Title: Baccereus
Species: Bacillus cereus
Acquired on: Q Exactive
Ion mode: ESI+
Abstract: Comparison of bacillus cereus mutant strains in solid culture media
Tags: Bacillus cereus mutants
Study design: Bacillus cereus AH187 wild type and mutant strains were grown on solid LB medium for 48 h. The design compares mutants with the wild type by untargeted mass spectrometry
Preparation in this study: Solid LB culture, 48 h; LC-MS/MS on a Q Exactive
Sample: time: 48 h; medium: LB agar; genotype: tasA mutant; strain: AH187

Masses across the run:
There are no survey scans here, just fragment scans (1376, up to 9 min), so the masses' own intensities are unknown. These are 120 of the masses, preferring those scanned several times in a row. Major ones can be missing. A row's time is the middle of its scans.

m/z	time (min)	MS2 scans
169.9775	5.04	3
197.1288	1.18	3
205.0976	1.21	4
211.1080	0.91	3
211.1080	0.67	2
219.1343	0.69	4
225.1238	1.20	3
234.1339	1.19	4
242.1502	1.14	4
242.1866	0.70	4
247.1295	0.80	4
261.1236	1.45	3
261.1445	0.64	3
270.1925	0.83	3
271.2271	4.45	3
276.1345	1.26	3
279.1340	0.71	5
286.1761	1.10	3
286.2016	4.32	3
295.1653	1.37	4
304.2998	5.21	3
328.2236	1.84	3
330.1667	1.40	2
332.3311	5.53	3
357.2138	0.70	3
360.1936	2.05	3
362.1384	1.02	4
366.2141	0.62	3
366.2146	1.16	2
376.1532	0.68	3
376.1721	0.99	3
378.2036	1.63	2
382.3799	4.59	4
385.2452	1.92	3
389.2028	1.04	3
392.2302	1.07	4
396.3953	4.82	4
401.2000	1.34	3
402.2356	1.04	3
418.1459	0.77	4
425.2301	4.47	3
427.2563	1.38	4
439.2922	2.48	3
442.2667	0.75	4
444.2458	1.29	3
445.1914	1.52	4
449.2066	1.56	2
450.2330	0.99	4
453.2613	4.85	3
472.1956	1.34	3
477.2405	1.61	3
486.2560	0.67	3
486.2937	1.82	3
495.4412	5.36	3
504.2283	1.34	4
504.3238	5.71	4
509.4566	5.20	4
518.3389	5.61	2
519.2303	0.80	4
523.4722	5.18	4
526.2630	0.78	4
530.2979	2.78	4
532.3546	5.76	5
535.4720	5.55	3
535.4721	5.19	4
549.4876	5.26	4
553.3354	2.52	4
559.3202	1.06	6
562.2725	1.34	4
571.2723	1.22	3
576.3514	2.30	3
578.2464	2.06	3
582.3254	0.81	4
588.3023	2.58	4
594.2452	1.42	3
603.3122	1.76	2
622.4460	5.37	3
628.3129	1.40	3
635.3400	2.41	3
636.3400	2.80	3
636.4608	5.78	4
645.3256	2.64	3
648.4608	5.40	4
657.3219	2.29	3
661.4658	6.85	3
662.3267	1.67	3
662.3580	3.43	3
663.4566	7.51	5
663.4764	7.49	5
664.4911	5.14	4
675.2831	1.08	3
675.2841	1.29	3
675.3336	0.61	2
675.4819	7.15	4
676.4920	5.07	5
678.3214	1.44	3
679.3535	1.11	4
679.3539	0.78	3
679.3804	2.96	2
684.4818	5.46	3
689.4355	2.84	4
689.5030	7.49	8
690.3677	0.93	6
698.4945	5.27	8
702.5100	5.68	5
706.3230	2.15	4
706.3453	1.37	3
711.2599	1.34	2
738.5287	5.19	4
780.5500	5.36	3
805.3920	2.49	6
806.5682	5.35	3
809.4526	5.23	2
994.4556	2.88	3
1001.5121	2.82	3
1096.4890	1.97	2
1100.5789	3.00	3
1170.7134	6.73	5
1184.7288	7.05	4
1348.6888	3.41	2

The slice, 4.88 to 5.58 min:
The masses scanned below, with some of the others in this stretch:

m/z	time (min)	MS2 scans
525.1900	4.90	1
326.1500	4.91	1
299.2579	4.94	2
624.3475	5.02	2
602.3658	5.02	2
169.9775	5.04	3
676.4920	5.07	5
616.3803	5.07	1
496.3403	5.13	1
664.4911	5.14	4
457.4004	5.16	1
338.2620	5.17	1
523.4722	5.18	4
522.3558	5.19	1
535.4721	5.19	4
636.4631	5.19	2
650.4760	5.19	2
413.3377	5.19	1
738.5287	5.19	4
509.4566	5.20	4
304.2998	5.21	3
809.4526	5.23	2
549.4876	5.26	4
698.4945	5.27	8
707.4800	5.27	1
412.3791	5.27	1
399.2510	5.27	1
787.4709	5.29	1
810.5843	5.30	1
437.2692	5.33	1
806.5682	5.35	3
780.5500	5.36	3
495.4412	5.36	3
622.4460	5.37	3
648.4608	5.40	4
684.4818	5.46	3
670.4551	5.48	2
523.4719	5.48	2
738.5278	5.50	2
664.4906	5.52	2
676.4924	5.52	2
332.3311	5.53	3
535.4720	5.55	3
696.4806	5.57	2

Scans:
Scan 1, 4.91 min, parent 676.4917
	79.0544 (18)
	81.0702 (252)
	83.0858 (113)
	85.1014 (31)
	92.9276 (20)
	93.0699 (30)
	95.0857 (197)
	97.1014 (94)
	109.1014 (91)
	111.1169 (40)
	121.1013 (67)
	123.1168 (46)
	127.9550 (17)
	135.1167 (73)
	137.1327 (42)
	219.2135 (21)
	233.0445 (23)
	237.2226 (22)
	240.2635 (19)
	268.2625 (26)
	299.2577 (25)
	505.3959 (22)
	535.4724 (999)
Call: Level 3: PE 31:1 | C36H70NO8P | [M+H]+.
Fragment ions:
  535.4724 C34H63O4+
  137.1327 C10H17+
  135.1167 C10H15+
  123.1168 C9H15+
  121.1013 C9H13+
  111.1169 C8H15+
  109.1014 C8H13+
  97.1014 C7H13+
  95.0857 C7H11+
  83.0858 C6H11+
  81.0702 C6H9+

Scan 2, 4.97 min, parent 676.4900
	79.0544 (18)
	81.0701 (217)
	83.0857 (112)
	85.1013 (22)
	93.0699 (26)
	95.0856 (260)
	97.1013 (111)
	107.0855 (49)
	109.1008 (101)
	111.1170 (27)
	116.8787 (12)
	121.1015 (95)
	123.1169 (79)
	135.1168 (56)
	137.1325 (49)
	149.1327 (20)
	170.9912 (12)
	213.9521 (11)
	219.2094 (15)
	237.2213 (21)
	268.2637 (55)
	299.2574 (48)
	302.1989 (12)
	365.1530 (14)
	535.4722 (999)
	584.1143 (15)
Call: PE 31:1, C36H70NO8P, [M+H]+; phosphatidylethanolamine by its class-specific fragments. Sum composition; the individual chains are not resolved.
Fragment ions:
  535.4722 C34H63O4+
  299.2574 C18H35O3+
  268.2637 C17H34NO+
  137.1325 C10H17+
  135.1168 C10H15+
  123.1169 C9H15+
  121.1015 C9H13+
  109.1008 C8H13+
  107.0855 C8H11+
  97.1013 C7H13+
  95.0856 C7H11+
  83.0857 C6H11+
  81.0701 C6H9+

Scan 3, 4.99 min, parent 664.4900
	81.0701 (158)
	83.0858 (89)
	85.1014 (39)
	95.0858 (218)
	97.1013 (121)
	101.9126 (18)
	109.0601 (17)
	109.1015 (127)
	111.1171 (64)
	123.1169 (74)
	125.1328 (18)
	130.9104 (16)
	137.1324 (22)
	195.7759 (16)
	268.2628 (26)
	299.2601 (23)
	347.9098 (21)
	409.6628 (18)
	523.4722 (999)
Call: PE 30:0, C35H70NO8P, [M+H]+; phosphatidylethanolamine by its class-specific fragments.
Fragment ions:
  523.4722 C33H63O4+
  123.1169 C9H15+
  111.1171 C8H15+
  109.1015 C8H13+
  97.1013 C7H13+
  95.0858 C7H11+
  83.0858 C6H11+
  81.0701 C6H9+

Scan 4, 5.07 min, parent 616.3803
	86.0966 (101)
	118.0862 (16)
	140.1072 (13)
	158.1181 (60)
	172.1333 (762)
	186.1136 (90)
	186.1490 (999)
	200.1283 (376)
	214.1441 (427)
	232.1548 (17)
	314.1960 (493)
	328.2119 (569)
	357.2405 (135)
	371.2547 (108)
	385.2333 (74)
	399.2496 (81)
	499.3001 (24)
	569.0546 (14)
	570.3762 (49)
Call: Ion formula probably C30H54N3O10+. Confidence 0.79.
Fragment ions:
  570.3762 C29H52N3O8+ (CH2O2 lost)
  399.2496 C20H35N2O6+
  385.2333 C19H33N2O6+
  371.2547 C19H35N2O5+
  328.2119 C17H30NO5+
  314.1960 C16H28NO5+
  214.1441 C11H20NO3+
  200.1283 C10H18NO3+
  186.1490 C10H20NO2+
  186.1136 C9H16NO3+
  172.1333 C9H18NO2+
  158.1181 C8H16NO2+
  86.0966 C5H12N+

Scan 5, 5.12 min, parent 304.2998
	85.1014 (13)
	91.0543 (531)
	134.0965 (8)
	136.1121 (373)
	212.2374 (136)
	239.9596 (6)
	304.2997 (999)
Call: Likely formula C21H38N ([M]+, ion C21H38N+). Confidence 0.90. Class: Benzene and substituted derivatives.
Fragment ions:
  304.2997 precursor
  212.2374 C14H30N+ (C7H8 lost)
  136.1121 C9H14N+
  91.0543 C7H7+

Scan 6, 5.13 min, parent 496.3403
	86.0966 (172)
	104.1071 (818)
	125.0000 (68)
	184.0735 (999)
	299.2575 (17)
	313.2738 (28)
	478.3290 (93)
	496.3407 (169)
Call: Fragments are those of a lysophosphatidylcholine. Mass fits LPC 16:0, C24H50NO7P, as [M+H]+. Branching and the place of the chain on the backbone are not determined.
Fragment ions:
  496.3407 precursor
  478.3290 C24H49NO6P+ (H2O lost)
  184.0735 C5H15NO4P+
  125.0000 C2H6O4P+
  104.1071 C5H14NO+
  86.0966 C5H12N+

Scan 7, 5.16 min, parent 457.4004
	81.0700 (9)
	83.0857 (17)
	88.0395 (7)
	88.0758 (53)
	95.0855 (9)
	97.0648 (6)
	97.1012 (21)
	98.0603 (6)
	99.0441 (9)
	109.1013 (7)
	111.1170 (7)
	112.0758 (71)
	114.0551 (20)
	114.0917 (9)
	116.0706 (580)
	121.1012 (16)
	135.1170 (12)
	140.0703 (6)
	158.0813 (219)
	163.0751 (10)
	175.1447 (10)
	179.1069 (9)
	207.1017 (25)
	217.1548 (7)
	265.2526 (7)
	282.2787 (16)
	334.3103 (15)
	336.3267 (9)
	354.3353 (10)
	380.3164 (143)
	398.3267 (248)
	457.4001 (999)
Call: Ion formula C26H53N2O4+; adduct and structure open. Confidence 0.99.
Fragment ions:
  457.4001 precursor
  398.3267 C23H44NO4+ (C3H9N lost)
  380.3164 C23H42NO3+
  207.1017 C12H15O3+
  158.0813 C7H12NO3+
  116.0706 C5H10NO2+
  112.0758 C6H10NO+
  88.0758 C4H10NO+

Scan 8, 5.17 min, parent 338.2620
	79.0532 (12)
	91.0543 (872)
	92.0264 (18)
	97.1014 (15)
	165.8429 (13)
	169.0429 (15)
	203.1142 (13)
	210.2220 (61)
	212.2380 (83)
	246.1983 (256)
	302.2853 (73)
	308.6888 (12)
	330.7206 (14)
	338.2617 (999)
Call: Ion formula C21H37ClN+; adduct and structure open. Confidence 1.00. Class: Benzene and substituted derivatives.
Fragment ions:
  338.2617 precursor
  302.2853 C21H36N+ (HCl lost)
  246.1983 C14H29ClN+ (C7H8 lost)
  212.2380 C14H30N+
  210.2220 C14H28N+
  91.0543 C7H7+

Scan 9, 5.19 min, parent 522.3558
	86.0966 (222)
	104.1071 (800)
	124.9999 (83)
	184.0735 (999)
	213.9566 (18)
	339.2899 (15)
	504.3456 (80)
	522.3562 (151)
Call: lysophosphatidylcholine; LPC 18:1; C26H52NO7P; [M+H]+.
Fragment ions:
  522.3562 precursor
  504.3456 C26H51NO6P+ (H2O lost)
  184.0735 C5H15NO4P+
  124.9999 C2H6O4P+
  104.1071 C5H14NO+
  86.0966 C5H12N+

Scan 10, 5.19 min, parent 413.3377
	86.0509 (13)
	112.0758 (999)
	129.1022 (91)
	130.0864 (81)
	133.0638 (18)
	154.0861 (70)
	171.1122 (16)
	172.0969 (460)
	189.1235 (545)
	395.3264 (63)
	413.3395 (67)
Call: Likely formula C23H44N2O4 ([M+H]+, ion C23H45N2O4+). Confidence 0.95. Class: Carboxylic acids and derivatives.
Fragment ions:
  413.3395 precursor
  395.3264 C23H43N2O3+ (H2O lost)
  189.1235 C8H17N2O3+
  172.0969 C8H14NO3+
  154.0861 C8H12NO2+
  130.0864 C6H12NO2+
  129.1022 C6H13N2O+
  112.0758 C6H10NO+
Possible structures for C23H44N2O4 [M+H]+ (probability):
  CCCCCCCCCCCCCCC(=O)NCCCCC(NC(C)=O)C(=O)O (in silico) (13%)
  none of these (87%)

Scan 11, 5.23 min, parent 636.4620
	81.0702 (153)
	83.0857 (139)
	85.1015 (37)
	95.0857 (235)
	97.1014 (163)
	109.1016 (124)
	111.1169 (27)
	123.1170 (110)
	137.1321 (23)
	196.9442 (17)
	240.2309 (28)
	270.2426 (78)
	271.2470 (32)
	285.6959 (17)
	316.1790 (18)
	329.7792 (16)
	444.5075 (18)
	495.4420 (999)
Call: Fragments are those of a phosphatidylethanolamine. Mass fits PE 28:0, C33H66NO8P, as [M+H]+.
Fragment ions:
  495.4420 C31H59O4+
  270.2426 C16H32NO2+
  123.1170 C9H15+
  109.1016 C8H13+
  97.1014 C7H13+
  95.0857 C7H11+
  83.0857 C6H11+
  81.0702 C6H9+

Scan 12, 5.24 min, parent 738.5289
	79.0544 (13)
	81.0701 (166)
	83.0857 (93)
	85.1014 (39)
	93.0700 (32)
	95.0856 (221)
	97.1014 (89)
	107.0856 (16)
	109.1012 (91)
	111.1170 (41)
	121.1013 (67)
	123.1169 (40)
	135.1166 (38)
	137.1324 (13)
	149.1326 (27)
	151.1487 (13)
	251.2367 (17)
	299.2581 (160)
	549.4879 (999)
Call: Level 3: PG 32:1 | C38H73O10P | [M+NH4]+.
Fragment ions:
  549.4879 C35H65O4+
  299.2581 C18H35O3+
  121.1013 C9H13+
  111.1170 C8H15+
  109.1012 C8H13+
  97.1014 C7H13+
  95.0856 C7H11+
  83.0857 C6H11+
  81.0701 C6H9+

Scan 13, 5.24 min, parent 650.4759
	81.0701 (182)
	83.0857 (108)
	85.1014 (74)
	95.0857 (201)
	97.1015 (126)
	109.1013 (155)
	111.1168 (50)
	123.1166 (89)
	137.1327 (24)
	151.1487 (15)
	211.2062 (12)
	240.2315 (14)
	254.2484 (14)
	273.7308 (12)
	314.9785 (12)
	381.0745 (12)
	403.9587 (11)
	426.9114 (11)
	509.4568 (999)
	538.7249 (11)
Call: [M+H]+ of PE 29:0, C34H68NO8P (rule-based lipid annotation). Sum composition; the individual chains are not resolved.
Fragment ions:
  509.4568 C32H61O4+
  123.1166 C9H15+
  111.1168 C8H15+
  109.1013 C8H13+
  97.1015 C7H13+
  95.0857 C7H11+
  85.1014 C6H13+
  83.0857 C6H11+
  81.0701 C6H9+

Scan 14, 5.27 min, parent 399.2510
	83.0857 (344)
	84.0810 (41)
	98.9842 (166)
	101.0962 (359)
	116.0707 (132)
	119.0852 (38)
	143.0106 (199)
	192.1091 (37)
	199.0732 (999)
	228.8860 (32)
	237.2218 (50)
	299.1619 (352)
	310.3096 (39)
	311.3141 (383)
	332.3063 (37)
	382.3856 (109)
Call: [M+H]+ of C18H39O7P: Tri(butoxyethyl)phosphate, CCCCOCCOP(=O)(OCCOCCCC)OCCOCCCC. Confidence 0.91. Class: Organic phosphoric acids and derivatives.
Fragment ions:
  299.1619 C12H28O6P+ (*OP(=O)(OCCOCCCC)OCCOCCCC)
  237.2218 C16H29O+
  199.0732 C6H16O5P+
  143.0106 C2H8O5P+
  101.0962 C6H13O+ (*CCOCCCC)
  98.9842 H4O4P+
  83.0857 C6H11+
Possible structures for C18H39O7P [M+H]+ (probability):
  Tri(butoxyethyl)phosphate, CCCCOCCOP(=O)(OCCOCCCC)OCCOCCCC (91%)
  none of these (9%)

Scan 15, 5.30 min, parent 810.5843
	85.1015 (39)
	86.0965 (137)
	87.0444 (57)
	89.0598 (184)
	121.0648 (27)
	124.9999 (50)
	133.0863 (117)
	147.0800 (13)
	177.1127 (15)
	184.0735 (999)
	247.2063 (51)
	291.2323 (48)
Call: Fragments with one fitting formula: 133.0863 C6H13O3+, 89.0598 C4H9O2+, 87.0444 C4H7O2+, 86.0965 C5H12N+. Possible markers: 89.0598 (polyethylene glycol unit).

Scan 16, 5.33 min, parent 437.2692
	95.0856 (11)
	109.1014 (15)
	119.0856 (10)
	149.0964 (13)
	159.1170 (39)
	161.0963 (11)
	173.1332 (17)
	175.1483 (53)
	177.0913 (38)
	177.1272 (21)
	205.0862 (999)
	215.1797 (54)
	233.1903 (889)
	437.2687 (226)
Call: Ion formula C28H37O4+; adduct and structure open. Confidence 0.91.
Fragment ions:
  437.2687 precursor
  233.1903 C16H25O+
  215.1797 C16H23+
  205.0862 C12H13O3+
  175.1483 C13H19+

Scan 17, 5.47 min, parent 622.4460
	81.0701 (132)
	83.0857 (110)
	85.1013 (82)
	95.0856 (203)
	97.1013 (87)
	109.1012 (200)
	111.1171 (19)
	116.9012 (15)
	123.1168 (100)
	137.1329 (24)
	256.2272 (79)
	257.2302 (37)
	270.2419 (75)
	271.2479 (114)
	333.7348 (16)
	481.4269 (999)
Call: [M+H]+ of PE 27:0, C32H64NO8P (rule-based lipid annotation). Only the total of carbons and double bonds is known.
Fragment ions:
  481.4269 C30H57O4+
  256.2272 C15H30NO2+
  123.1168 C9H15+
  109.1012 C8H13+
  97.1013 C7H13+
  95.0856 C7H11+
  85.1013 C6H13+
  83.0857 C6H11+
  81.0701 C6H9+

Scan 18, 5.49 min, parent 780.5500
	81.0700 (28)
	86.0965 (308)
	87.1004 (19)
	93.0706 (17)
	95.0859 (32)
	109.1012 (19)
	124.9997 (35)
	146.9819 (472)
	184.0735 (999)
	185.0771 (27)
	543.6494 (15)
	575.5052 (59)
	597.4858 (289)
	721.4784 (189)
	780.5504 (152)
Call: Ion formula C42H80NNaO8P+; adduct and structure open. Confidence 0.99. Class: Glycerophospholipids.
Fragment ions:
  780.5504 precursor
  721.4784 C39H71NaO8P+ (C3H9N lost)
  575.5052 C37H67O4+
  146.9819 C2H5NaO4P+
  86.0965 C5H12N+

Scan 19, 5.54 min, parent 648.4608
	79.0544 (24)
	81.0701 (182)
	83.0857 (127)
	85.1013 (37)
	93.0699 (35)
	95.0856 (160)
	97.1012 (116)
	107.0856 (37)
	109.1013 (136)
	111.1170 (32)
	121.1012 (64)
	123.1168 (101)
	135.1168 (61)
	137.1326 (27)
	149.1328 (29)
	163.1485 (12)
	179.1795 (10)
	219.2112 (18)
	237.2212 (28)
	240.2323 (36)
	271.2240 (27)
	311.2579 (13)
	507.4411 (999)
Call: Lipid: PE 29:1 (C34H66NO8P, [M+H]+).
Fragment ions:
  507.4411 C32H59O4+
  135.1168 C10H15+
  123.1168 C9H15+
  121.1012 C9H13+
  109.1013 C8H13+
  97.1012 C7H13+
  95.0856 C7H11+
  83.0857 C6H11+
  81.0701 C6H9+

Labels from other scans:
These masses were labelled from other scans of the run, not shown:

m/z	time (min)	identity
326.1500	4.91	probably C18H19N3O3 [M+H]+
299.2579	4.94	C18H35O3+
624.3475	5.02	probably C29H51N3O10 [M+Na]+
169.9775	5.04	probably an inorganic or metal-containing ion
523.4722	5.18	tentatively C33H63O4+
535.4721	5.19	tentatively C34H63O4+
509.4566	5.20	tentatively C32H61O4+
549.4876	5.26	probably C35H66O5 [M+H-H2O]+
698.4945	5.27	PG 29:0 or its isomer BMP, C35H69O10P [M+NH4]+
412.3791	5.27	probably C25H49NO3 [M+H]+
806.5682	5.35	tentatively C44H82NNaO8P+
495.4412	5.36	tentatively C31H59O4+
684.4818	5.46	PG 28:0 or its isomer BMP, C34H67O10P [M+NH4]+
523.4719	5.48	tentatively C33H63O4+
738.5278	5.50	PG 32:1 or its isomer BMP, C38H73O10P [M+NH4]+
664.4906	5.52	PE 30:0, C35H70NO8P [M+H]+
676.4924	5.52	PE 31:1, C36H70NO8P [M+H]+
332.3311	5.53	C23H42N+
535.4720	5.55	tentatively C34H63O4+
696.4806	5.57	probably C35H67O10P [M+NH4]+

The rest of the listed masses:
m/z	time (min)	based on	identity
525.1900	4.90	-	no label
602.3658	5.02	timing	probably [M+H]+ of the molecule that gives 624.3475 (C29H51N3O10)
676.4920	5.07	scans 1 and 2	PE 31:1, C36H70NO8P [M+H]+
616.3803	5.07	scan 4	tentatively C30H54N3O10+
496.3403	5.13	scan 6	LPC 16:0, C24H50NO7P [M+H]+
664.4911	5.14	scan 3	PE 30:0, C35H70NO8P [M+H]+
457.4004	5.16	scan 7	C26H53N2O4+
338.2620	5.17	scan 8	C21H37ClN+
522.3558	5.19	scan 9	LPC 18:1, C26H52NO7P [M+H]+
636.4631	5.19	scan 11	PE 28:0, C33H66NO8P [M+H]+
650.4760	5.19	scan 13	PE 29:0, C34H68NO8P [M+H]+
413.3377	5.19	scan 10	probably C23H44N2O4 [M+H]+
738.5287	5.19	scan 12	PG 32:1 or its isomer BMP, C38H73O10P [M+NH4]+
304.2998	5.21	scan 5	probably C21H38N [M]+
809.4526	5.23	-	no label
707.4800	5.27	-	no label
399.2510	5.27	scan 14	Tri(butoxyethyl)phosphate, C18H39O7P [M+H]+, usually a lab contaminant
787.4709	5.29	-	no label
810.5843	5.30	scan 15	no label
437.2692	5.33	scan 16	C28H37O4+
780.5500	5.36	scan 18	C42H80NNaO8P+
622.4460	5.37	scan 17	PE 27:0, C32H64NO8P [M+H]+
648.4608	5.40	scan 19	PE 29:1, C34H66NO8P [M+H]+
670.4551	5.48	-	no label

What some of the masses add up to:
- At 5.02 min, 2 masses probably come from one molecule, C29H51N3O10: 624.3475 [M+Na]+ and 602.3658 [M+H]+.